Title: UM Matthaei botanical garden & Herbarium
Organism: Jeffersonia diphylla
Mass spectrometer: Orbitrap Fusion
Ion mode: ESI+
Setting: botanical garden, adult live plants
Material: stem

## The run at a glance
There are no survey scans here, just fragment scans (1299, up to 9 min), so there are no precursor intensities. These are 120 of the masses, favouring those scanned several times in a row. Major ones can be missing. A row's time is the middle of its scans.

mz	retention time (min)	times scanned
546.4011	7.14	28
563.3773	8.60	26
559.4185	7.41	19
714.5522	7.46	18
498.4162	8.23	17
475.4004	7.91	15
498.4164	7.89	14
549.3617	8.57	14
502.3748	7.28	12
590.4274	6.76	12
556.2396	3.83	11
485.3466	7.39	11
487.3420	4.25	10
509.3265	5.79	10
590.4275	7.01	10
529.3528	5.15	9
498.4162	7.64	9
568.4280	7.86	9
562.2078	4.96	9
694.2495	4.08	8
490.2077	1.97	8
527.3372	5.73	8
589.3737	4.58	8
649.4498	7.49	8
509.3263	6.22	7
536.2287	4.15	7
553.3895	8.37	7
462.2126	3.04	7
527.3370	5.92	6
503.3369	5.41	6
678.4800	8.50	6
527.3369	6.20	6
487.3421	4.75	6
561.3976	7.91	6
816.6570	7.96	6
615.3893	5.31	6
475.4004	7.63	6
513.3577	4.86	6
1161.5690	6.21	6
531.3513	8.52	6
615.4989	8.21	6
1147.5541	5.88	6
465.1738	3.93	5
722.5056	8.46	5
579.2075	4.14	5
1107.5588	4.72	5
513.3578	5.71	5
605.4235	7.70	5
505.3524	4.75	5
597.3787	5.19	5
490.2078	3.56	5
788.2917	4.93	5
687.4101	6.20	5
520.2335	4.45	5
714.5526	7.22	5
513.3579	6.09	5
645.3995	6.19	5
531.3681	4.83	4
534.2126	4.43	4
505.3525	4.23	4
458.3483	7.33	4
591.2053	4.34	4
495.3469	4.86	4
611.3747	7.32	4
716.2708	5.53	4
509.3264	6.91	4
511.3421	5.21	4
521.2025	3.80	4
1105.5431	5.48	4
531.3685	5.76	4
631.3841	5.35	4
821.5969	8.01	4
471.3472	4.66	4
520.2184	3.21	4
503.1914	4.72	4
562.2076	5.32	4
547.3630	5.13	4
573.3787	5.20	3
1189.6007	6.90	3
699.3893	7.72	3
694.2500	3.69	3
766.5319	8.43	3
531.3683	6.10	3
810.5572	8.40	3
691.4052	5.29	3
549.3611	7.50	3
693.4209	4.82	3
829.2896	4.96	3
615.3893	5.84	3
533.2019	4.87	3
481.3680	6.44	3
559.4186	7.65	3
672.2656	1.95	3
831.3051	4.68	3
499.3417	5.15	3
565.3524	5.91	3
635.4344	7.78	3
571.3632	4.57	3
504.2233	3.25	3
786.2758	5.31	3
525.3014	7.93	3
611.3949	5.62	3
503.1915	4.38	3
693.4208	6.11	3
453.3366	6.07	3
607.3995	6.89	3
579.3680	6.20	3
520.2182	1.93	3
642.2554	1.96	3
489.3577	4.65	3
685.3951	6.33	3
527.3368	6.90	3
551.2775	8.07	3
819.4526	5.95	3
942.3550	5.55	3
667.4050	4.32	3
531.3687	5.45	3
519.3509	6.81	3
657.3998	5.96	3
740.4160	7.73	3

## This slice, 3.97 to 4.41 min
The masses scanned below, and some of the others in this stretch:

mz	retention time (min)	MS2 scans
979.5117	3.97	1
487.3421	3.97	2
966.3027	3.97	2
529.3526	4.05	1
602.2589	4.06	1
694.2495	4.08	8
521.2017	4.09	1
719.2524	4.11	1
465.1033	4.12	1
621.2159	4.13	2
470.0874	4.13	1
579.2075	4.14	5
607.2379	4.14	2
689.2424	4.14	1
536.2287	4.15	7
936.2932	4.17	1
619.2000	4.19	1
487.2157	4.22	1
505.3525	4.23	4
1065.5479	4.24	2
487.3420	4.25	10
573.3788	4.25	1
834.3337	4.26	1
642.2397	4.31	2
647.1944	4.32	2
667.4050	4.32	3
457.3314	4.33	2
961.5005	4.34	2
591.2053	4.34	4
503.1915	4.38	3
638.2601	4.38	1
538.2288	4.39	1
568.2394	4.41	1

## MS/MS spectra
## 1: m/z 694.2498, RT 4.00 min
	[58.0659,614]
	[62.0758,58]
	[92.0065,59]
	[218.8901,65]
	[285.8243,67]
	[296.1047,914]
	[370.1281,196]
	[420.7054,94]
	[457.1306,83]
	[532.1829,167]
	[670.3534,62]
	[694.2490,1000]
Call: Ranked ion formulas (unconfirmed): C36H40NO13+, score 0.58. If C36H40NO13+: peaks explained: 532.1829 C26H30NO11+, 457.1306 C27H21O7+, 370.1281 C20H20NO6+, 58.0659 C3H8N+.

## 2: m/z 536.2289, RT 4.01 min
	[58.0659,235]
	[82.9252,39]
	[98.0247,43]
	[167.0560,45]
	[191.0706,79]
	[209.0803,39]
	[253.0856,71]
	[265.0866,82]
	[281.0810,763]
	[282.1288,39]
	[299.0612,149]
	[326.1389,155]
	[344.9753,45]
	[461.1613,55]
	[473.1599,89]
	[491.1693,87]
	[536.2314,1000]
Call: Ion formula probably C30H34NO8+.
Peaks:
  536.2314: C30H34NO8+ (precursor)
  491.1693: C28H27O8+
  473.1599: C28H25O7+
  461.1613: C27H25O7+
  326.1389: C19H20NO4+
  282.1288: C21H16N+
  281.0810: C17H13O4+
  265.0866: C17H13O3+
  253.0856: C16H13O3+
  209.0803: C11H13O4+
  191.0706: C11H11O3+
  167.0560: C5H11O6+
  98.0247: C4H4NO2+
  58.0659: C3H8N+

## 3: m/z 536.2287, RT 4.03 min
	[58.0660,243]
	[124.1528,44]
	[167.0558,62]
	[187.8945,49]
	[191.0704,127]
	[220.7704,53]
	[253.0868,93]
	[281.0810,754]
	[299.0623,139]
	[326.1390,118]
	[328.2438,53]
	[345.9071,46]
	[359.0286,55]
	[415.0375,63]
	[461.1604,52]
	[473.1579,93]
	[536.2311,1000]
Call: Ion formula probably C30H34NO8+.
Peaks:
  536.2311: C30H34NO8+ (precursor)
  473.1579: C28H25O7+
  461.1604: C27H25O7+
  326.1390: C19H20NO4+
  281.0810: C17H13O4+
  253.0868: C16H13O3+
  191.0704: C11H11O3+
  167.0558: C5H11O6+
  58.0660: C3H8N+

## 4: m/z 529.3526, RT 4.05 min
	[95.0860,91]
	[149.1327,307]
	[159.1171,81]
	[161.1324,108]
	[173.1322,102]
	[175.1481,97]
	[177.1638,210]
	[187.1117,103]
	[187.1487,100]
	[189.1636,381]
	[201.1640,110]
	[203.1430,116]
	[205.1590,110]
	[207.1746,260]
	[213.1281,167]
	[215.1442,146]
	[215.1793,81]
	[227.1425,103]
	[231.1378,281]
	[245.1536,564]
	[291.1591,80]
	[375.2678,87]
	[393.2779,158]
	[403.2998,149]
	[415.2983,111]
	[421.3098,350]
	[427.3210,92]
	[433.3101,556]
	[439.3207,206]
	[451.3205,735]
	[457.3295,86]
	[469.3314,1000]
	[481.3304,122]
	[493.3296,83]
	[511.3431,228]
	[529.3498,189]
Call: Ion formula C32H49O6+; adduct and structure open.
Peaks:
  529.3498: C32H49O6+ (precursor)
  511.3431: C32H47O5+
  493.3296: C32H45O4+
  481.3304: C31H45O4+
  469.3314: C30H45O4+
  457.3295: C29H45O4+
  451.3205: C30H43O3+
  439.3207: C29H43O3+
  433.3101: C30H41O2+
  427.3210: C28H43O3+
  421.3098: C29H41O2+
  415.2983: C30H39O+
  403.2998: C29H39O+
  393.2779: C27H37O2+
  291.1591: C17H23O4+
  245.1536: C16H21O2+
  231.1378: C15H19O2+
  227.1425: C16H19O+
  215.1793: C16H23+
  215.1442: C15H19O+
  213.1281: C15H17O+
  207.1746: C14H23O+
  205.1590: C14H21O+
  203.1430: C14H19O+
  201.1640: C15H21+
  187.1487: C14H19+
  187.1117: C13H15O+
  177.1638: C13H21+
  175.1481: C13H19+
  161.1324: C12H17+
  95.0860: C7H11+

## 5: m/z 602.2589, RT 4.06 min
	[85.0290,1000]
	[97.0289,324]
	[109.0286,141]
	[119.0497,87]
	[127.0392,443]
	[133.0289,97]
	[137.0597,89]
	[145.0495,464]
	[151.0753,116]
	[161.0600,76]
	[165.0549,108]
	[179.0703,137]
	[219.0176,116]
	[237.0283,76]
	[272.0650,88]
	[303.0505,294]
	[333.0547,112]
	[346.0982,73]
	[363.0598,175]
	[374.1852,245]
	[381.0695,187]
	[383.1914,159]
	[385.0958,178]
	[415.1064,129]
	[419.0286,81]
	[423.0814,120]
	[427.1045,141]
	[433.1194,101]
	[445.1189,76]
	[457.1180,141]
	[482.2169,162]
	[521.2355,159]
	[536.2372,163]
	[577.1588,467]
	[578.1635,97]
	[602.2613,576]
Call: By mass alone: 127.0392 C6H7O3+, 109.0286 C6H5O2+, 97.0289 C5H5O2+, 85.0290 C4H5O2+.

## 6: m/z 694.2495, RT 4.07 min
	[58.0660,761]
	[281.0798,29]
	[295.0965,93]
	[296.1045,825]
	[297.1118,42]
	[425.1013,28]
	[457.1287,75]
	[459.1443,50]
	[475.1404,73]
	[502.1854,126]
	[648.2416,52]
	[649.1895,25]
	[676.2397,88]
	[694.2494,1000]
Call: Precursor loses H2O to 676.2397. Ranked ion formulas (unconfirmed): C36H40NO13+, score 0.81. Top candidate: [M+H]+ of C36H39NO13. If C36H40NO13+: fragments: 676.2397 C36H38NO12+, 648.2416 C35H38NO11+, 502.1854 C29H28NO7+, 475.1404 C27H23O8+, 459.1443 C27H23O7+, 457.1287 C27H21O7+, 297.1118 C18H17O4+, 295.0965 C18H15O4+, 58.0660 C3H8N+.

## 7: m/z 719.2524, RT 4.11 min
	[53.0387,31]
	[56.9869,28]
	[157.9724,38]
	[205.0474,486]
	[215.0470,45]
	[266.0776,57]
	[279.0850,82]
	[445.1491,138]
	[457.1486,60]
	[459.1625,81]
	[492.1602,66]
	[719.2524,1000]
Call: C33H44NaO16+; most likely C33H44O16 as [M+Na]+. No structure assigned.
Peaks:
  719.2524: C33H44NaO16+ (precursor)
  492.1602: C22H29NaO11+•
  459.1625: C22H28NaO9+
  279.0850: C12H16NaO6+
  215.0470: C14H8NaO+
  205.0474: C9H10NaO4+
  53.0387: C4H5+
Possible structures for C33H44O16 [M+Na]+ (probability):
  COc1cc(C(O)C(CO)Oc2c(OC)cc(C(O)C(CO)Oc3c(OC)cc(C(O)C(O)CO)cc3OC)cc2OC)cc(OC)c1O (in silico): 0.23
  not listed: 0.77

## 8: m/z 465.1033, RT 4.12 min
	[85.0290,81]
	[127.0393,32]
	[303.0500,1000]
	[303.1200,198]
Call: Neutral formula C21H20O12 ([M+H]+); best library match Hyperoside, SMILES c1(O)cc(O)c2c(=O)c(OC3OC(CO)C(O)C(O)C3O)c(-c3ccc(O)c(O)c3)oc2c1. Could also be Isoquercitroside (O=c1c(OC2OC(C(O)CO)C(O)C2O)c(-c2ccc(O)c(O)c2)oc2cc(O)cc(O)c12).
Peaks:
  303.0500: C15H11O7+
  127.0393: C6H7O3+
  85.0290: C4H5O2+

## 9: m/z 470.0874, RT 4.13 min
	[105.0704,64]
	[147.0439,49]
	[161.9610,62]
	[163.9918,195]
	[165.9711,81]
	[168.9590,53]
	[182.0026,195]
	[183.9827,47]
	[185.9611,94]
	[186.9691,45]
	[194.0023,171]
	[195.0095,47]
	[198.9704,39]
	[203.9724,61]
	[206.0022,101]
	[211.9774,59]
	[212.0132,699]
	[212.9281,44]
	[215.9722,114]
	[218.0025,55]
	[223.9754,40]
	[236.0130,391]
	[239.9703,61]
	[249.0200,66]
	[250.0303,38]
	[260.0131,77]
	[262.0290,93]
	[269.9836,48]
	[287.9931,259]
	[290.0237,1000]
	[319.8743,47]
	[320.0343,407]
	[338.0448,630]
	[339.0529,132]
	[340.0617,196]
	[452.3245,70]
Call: Precursor loses C5H8O4 to 338.0448, C6H12O6 to 290.0237. By mass alone: 105.0704 C8H9+.

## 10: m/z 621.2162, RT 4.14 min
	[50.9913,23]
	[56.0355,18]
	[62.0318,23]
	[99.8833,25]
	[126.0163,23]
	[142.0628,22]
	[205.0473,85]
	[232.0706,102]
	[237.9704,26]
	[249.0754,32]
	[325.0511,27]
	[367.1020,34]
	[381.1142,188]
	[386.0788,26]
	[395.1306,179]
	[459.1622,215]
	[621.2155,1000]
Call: C28H38NaO14+; most likely C28H38O14 as [M+Na]+. No structure assigned.
Peaks:
  621.2155: C28H38NaO14+ (precursor)
  459.1622: C22H28NaO9+
  395.1306: C17H24NaO9+
  381.1142: C16H22NaO9+
  249.0754: C13H13O5+
  232.0706: C11H13NaO4+•
  205.0473: C9H10NaO4+
Possible structures for C28H38O14 [M+Na]+ (probability):
  COc1cc(C=CCO)cc(OC)c1OC(CO)C(O)c1cc(OC)c(OC2OC(CO)C(O)C(O)C2O)c(OC)c1: 0.44
  COc1cc(C(O)C(COC2OC(CO)C(O)C(O)C2O)Oc2c(OC)cc(CC=CO)cc2OC)cc(OC)c1O: 0.04
  COc1cc(OC(CO)C(O)c2cc(OC)c(OC3OC(CO)C(O)C(O)C3O)c(OC)c2)c(OC)cc1C=CCO: 0.04
  not listed: 0.48

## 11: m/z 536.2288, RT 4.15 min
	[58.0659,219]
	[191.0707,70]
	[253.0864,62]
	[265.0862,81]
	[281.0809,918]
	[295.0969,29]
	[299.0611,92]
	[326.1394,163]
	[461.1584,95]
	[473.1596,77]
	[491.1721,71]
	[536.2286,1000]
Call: Ion formula probably C30H34NO8+.
Peaks:
  536.2286: C30H34NO8+ (precursor)
  491.1721: C28H27O8+
  473.1596: C28H25O7+
  461.1584: C27H25O7+
  326.1394: C19H20NO4+
  281.0809: C17H13O4+
  265.0862: C17H13O3+
  253.0864: C16H13O3+
  191.0707: C11H11O3+
  58.0659: C3H8N+

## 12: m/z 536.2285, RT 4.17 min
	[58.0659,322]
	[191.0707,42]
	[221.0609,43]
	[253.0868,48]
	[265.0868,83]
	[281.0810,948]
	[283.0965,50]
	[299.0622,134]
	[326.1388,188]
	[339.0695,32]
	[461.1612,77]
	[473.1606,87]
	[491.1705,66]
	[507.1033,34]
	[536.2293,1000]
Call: Ion formula probably C30H34NO8+.
Peaks:
  536.2293: C30H34NO8+ (precursor)
  491.1705: C28H27O8+
  473.1606: C28H25O7+
  461.1612: C27H25O7+
  326.1388: C19H20NO4+
  283.0965: C17H15O4+
  281.0810: C17H13O4+
  265.0868: C17H13O3+
  253.0868: C16H13O3+
  221.0609: C15H9O2+
  191.0707: C11H11O3+
  58.0659: C3H8N+

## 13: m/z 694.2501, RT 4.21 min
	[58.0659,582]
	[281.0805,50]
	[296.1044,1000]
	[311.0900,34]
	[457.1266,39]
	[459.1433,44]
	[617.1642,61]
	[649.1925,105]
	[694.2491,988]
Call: Precursor loses C2H7N to 649.1925. Ranked ion formulas (unconfirmed): C36H40NO13+, score 0.83. Top candidate: [M+H]+ of C36H39NO13. If C36H40NO13+: fragment formulas: 649.1925 C34H33O13+, 617.1642 C33H29O12+, 459.1433 C27H23O7+, 281.0805 C17H13O4+, 58.0659 C3H8N+.

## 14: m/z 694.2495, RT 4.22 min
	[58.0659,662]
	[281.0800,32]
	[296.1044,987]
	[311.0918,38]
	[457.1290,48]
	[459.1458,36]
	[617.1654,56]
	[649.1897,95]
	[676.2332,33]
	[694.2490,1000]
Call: Ranked ion formulas (unconfirmed): C36H40NO13+, score 0.65. Top candidate: [M+H]+ of C36H39NO13. If C36H40NO13+: fragments: 649.1897 C34H33O13+, 617.1654 C33H29O12+, 457.1290 C27H21O7+, 58.0659 C3H8N+.

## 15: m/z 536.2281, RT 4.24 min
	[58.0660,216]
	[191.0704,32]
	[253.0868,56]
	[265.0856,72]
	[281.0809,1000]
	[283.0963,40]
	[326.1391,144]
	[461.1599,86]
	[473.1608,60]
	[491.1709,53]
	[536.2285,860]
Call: Ion formula probably C30H34NO8+.
Peaks:
  536.2285: C30H34NO8+ (precursor)
  491.1709: C28H27O8+
  473.1608: C28H25O7+
  461.1599: C27H25O7+
  326.1391: C19H20NO4+
  281.0809: C17H13O4+
  265.0856: C17H13O3+
  253.0868: C16H13O3+
  58.0660: C3H8N+

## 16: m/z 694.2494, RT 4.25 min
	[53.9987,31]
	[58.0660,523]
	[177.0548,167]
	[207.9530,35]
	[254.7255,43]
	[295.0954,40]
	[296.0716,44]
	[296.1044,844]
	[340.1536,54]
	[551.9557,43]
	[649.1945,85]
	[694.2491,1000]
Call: Precursor loses C2H7N to 649.1945. Ranked ion formulas (unconfirmed): C36H40NO13+, score 0.55. If C36H40NO13+: assigned ions: 649.1945 C34H33O13+, 340.1536 C20H22NO4+, 295.0954 C18H15O4+, 177.0548 C10H9O3+, 58.0660 C3H8N+.

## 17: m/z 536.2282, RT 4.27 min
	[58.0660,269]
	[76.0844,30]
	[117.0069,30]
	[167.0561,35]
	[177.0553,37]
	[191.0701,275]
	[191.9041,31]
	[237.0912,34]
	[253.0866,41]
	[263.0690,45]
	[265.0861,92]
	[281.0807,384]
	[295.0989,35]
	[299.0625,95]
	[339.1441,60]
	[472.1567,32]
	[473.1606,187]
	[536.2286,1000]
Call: Ion formula probably C30H34NO8+.
Peaks:
  536.2286: C30H34NO8+ (precursor)
  473.1606: C28H25O7+
  339.1441: C17H23O7+
  299.0625: C12H13NO8+•
  281.0807: C17H13O4+
  265.0861: C17H13O3+
  253.0866: C16H13O3+
  237.0912: C16H13O2+
  191.0701: C11H11O3+
  177.0553: C10H9O3+
  167.0561: C5H11O6+
  58.0660: C3H8N+

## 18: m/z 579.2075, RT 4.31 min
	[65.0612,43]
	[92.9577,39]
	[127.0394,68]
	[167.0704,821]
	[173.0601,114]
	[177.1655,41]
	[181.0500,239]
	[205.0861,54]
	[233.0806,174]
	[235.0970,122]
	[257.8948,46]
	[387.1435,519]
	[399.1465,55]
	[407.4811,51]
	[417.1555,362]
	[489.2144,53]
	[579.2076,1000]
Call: Ion formula C28H35O13+; adduct and structure open.
Peaks:
  579.2076: C28H35O13+ (precursor)
  489.2144: C26H33O9+
  417.1555: C22H25O8+
  387.1435: C21H23O7+
  235.0970: C13H15O4+
  233.0806: C13H13O4+
  205.0861: C12H13O3+
  181.0500: C9H9O4+
  173.0601: C11H9O2+
  167.0704: C9H11O3+
  127.0394: C6H7O3+

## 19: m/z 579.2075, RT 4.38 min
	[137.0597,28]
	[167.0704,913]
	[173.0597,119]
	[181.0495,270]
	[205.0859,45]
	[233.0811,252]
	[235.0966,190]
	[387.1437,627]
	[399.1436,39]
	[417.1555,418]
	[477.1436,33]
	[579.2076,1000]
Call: Ion formula C28H35O13+; adduct and structure open.
Peaks:
  579.2076: C28H35O13+ (precursor)
  417.1555: C22H25O8+
  399.1436: C22H23O7+
  387.1437: C21H23O7+
  235.0966: C13H15O4+
  233.0811: C13H13O4+
  205.0859: C12H13O3+
  181.0495: C9H9O4+
  173.0597: C11H9O2+
  167.0704: C9H11O3+

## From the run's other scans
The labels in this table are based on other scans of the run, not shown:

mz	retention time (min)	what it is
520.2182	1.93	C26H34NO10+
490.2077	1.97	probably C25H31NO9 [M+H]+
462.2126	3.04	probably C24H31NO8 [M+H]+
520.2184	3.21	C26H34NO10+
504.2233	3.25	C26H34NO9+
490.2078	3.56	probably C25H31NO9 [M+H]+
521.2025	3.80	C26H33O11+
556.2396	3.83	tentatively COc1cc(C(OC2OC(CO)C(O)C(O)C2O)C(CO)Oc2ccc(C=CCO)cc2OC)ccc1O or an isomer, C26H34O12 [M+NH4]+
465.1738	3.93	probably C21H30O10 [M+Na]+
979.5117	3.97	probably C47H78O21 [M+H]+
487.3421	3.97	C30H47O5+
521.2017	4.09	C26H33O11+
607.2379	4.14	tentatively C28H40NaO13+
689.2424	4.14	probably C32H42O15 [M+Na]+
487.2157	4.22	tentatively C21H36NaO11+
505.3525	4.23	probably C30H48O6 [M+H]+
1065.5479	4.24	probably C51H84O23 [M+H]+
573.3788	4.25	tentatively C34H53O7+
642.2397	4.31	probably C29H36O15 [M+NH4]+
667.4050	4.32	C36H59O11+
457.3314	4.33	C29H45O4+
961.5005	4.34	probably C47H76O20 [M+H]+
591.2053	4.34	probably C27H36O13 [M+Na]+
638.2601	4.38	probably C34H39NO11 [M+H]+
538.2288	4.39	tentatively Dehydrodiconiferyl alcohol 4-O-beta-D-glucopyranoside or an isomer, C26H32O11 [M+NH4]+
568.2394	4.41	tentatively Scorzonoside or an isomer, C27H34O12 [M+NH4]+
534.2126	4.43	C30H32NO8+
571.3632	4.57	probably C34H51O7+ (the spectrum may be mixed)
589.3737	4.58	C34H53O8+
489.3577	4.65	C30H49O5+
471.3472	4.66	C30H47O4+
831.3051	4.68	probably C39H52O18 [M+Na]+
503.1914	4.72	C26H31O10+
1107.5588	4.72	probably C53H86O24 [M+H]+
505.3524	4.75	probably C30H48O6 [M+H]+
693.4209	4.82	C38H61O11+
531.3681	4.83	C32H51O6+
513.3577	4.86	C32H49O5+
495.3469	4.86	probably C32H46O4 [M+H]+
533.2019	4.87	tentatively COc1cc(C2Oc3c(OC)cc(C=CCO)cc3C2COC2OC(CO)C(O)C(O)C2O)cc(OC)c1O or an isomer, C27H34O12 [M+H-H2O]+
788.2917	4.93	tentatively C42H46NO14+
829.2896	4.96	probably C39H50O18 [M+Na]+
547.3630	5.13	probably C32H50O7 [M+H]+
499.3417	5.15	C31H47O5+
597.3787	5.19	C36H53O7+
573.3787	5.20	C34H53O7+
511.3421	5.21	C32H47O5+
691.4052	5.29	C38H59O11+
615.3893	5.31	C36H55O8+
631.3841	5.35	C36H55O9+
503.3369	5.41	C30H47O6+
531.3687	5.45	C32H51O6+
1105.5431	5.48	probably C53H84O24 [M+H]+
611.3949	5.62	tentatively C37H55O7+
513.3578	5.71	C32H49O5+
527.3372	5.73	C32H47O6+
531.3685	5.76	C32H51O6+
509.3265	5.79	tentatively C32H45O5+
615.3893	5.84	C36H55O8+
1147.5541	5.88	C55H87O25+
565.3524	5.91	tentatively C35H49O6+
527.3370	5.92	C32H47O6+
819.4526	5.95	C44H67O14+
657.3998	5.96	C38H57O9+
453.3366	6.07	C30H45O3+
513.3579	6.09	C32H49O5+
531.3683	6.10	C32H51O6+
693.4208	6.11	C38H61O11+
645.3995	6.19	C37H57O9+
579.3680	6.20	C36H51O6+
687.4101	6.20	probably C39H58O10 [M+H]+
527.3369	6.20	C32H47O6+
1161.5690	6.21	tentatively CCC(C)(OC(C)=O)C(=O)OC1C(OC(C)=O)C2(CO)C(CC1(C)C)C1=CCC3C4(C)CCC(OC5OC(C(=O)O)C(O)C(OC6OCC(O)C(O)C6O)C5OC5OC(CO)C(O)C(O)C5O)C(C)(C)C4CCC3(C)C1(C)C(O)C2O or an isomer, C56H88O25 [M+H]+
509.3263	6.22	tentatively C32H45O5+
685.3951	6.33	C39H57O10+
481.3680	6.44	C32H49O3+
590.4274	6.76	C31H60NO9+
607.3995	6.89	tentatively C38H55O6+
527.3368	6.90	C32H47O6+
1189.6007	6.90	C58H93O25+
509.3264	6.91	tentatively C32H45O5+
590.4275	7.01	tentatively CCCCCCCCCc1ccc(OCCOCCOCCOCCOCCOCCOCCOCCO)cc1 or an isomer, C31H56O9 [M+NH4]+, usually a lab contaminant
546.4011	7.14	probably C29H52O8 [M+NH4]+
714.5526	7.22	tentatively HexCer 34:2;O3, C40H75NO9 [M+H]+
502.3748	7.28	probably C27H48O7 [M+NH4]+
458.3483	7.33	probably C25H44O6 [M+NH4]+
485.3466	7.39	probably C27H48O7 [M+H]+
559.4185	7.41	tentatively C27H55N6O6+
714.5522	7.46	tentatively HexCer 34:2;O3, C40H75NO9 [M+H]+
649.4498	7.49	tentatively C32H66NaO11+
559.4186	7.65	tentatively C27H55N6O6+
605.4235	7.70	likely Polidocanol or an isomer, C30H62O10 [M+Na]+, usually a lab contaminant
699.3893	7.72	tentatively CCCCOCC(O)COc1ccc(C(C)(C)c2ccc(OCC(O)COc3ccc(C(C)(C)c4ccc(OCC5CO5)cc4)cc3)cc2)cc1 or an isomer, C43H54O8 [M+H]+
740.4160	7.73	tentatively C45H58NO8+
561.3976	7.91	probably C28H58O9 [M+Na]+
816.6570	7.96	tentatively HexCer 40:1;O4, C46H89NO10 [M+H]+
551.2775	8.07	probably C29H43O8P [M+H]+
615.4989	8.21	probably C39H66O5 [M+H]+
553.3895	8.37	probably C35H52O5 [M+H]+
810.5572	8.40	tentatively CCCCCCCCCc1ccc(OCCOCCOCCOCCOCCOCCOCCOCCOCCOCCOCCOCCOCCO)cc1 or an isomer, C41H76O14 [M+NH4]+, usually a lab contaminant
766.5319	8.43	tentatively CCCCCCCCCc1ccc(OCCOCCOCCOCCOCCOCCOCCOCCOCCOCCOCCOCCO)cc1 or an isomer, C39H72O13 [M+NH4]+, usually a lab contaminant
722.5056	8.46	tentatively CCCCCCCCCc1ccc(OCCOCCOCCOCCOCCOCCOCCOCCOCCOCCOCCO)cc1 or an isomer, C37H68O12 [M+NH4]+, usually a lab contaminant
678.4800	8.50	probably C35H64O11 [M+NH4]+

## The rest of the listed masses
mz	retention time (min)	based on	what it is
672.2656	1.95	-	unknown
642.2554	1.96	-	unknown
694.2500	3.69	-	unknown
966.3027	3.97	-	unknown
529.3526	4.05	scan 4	C32H49O6+
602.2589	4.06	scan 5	unknown
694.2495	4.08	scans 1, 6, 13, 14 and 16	unknown
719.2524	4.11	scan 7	probably C33H44O16 [M+Na]+
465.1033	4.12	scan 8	putatively Hyperoside or an isomer, C21H20O12 [M+H]+
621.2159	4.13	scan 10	probably C28H38O14 [M+Na]+
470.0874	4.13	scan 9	unknown
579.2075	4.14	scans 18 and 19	C28H35O13+
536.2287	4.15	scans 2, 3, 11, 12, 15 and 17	tentatively C30H34NO8+
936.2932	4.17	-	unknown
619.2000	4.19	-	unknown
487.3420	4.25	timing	probably [M+H-H2O]+ of the molecule that gives 505.3525 (C30H48O6)
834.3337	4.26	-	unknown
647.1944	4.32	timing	probably [M+Na]+ of the molecule that gives 642.2397 (C29H36O15)
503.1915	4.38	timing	probably [M+H-H2O]+ of the molecule that gives 538.2288 (C26H32O11)
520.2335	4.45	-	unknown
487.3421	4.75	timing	probably [M+H-H2O]+ of the molecule that gives 505.3524 (C30H48O6)
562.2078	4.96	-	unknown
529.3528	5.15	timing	probably [M+H-H2O]+ of the molecule that gives 547.3630 (C32H50O7)
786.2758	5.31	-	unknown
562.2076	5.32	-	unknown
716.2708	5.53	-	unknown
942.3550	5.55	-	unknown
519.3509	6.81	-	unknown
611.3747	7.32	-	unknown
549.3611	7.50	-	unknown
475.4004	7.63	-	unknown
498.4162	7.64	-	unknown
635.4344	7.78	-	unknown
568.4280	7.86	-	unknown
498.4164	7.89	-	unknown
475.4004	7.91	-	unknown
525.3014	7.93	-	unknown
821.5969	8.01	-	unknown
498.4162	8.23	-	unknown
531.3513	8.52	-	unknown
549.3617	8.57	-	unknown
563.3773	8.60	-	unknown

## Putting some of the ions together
- At 4.23 min, 2 masses probably come from one molecule, C30H48O6: 505.3525 [M+H]+ and 487.3420 [M+H-H2O]+.
- At 4.31 min, 2 masses probably come from one molecule, C29H36O15: 642.2397 [M+NH4]+ and 647.1944 [M+Na]+.
- At 4.39 min, 2 masses probably come from one molecule, tentatively Dehydrodiconiferyl alcohol 4-O-beta-D-glucopyranoside or an isomer (C26H32O11): 538.2288 [M+NH4]+ and 503.1915 [M+H-H2O]+.
- At 4.75 min, 2 masses probably come from one molecule, C30H48O6: 505.3524 [M+H]+ and 487.3421 [M+H-H2O]+.
- At 5.13 min, 2 masses probably come from one molecule, C32H50O7: 547.3630 [M+H]+ and 529.3528 [M+H-H2O]+.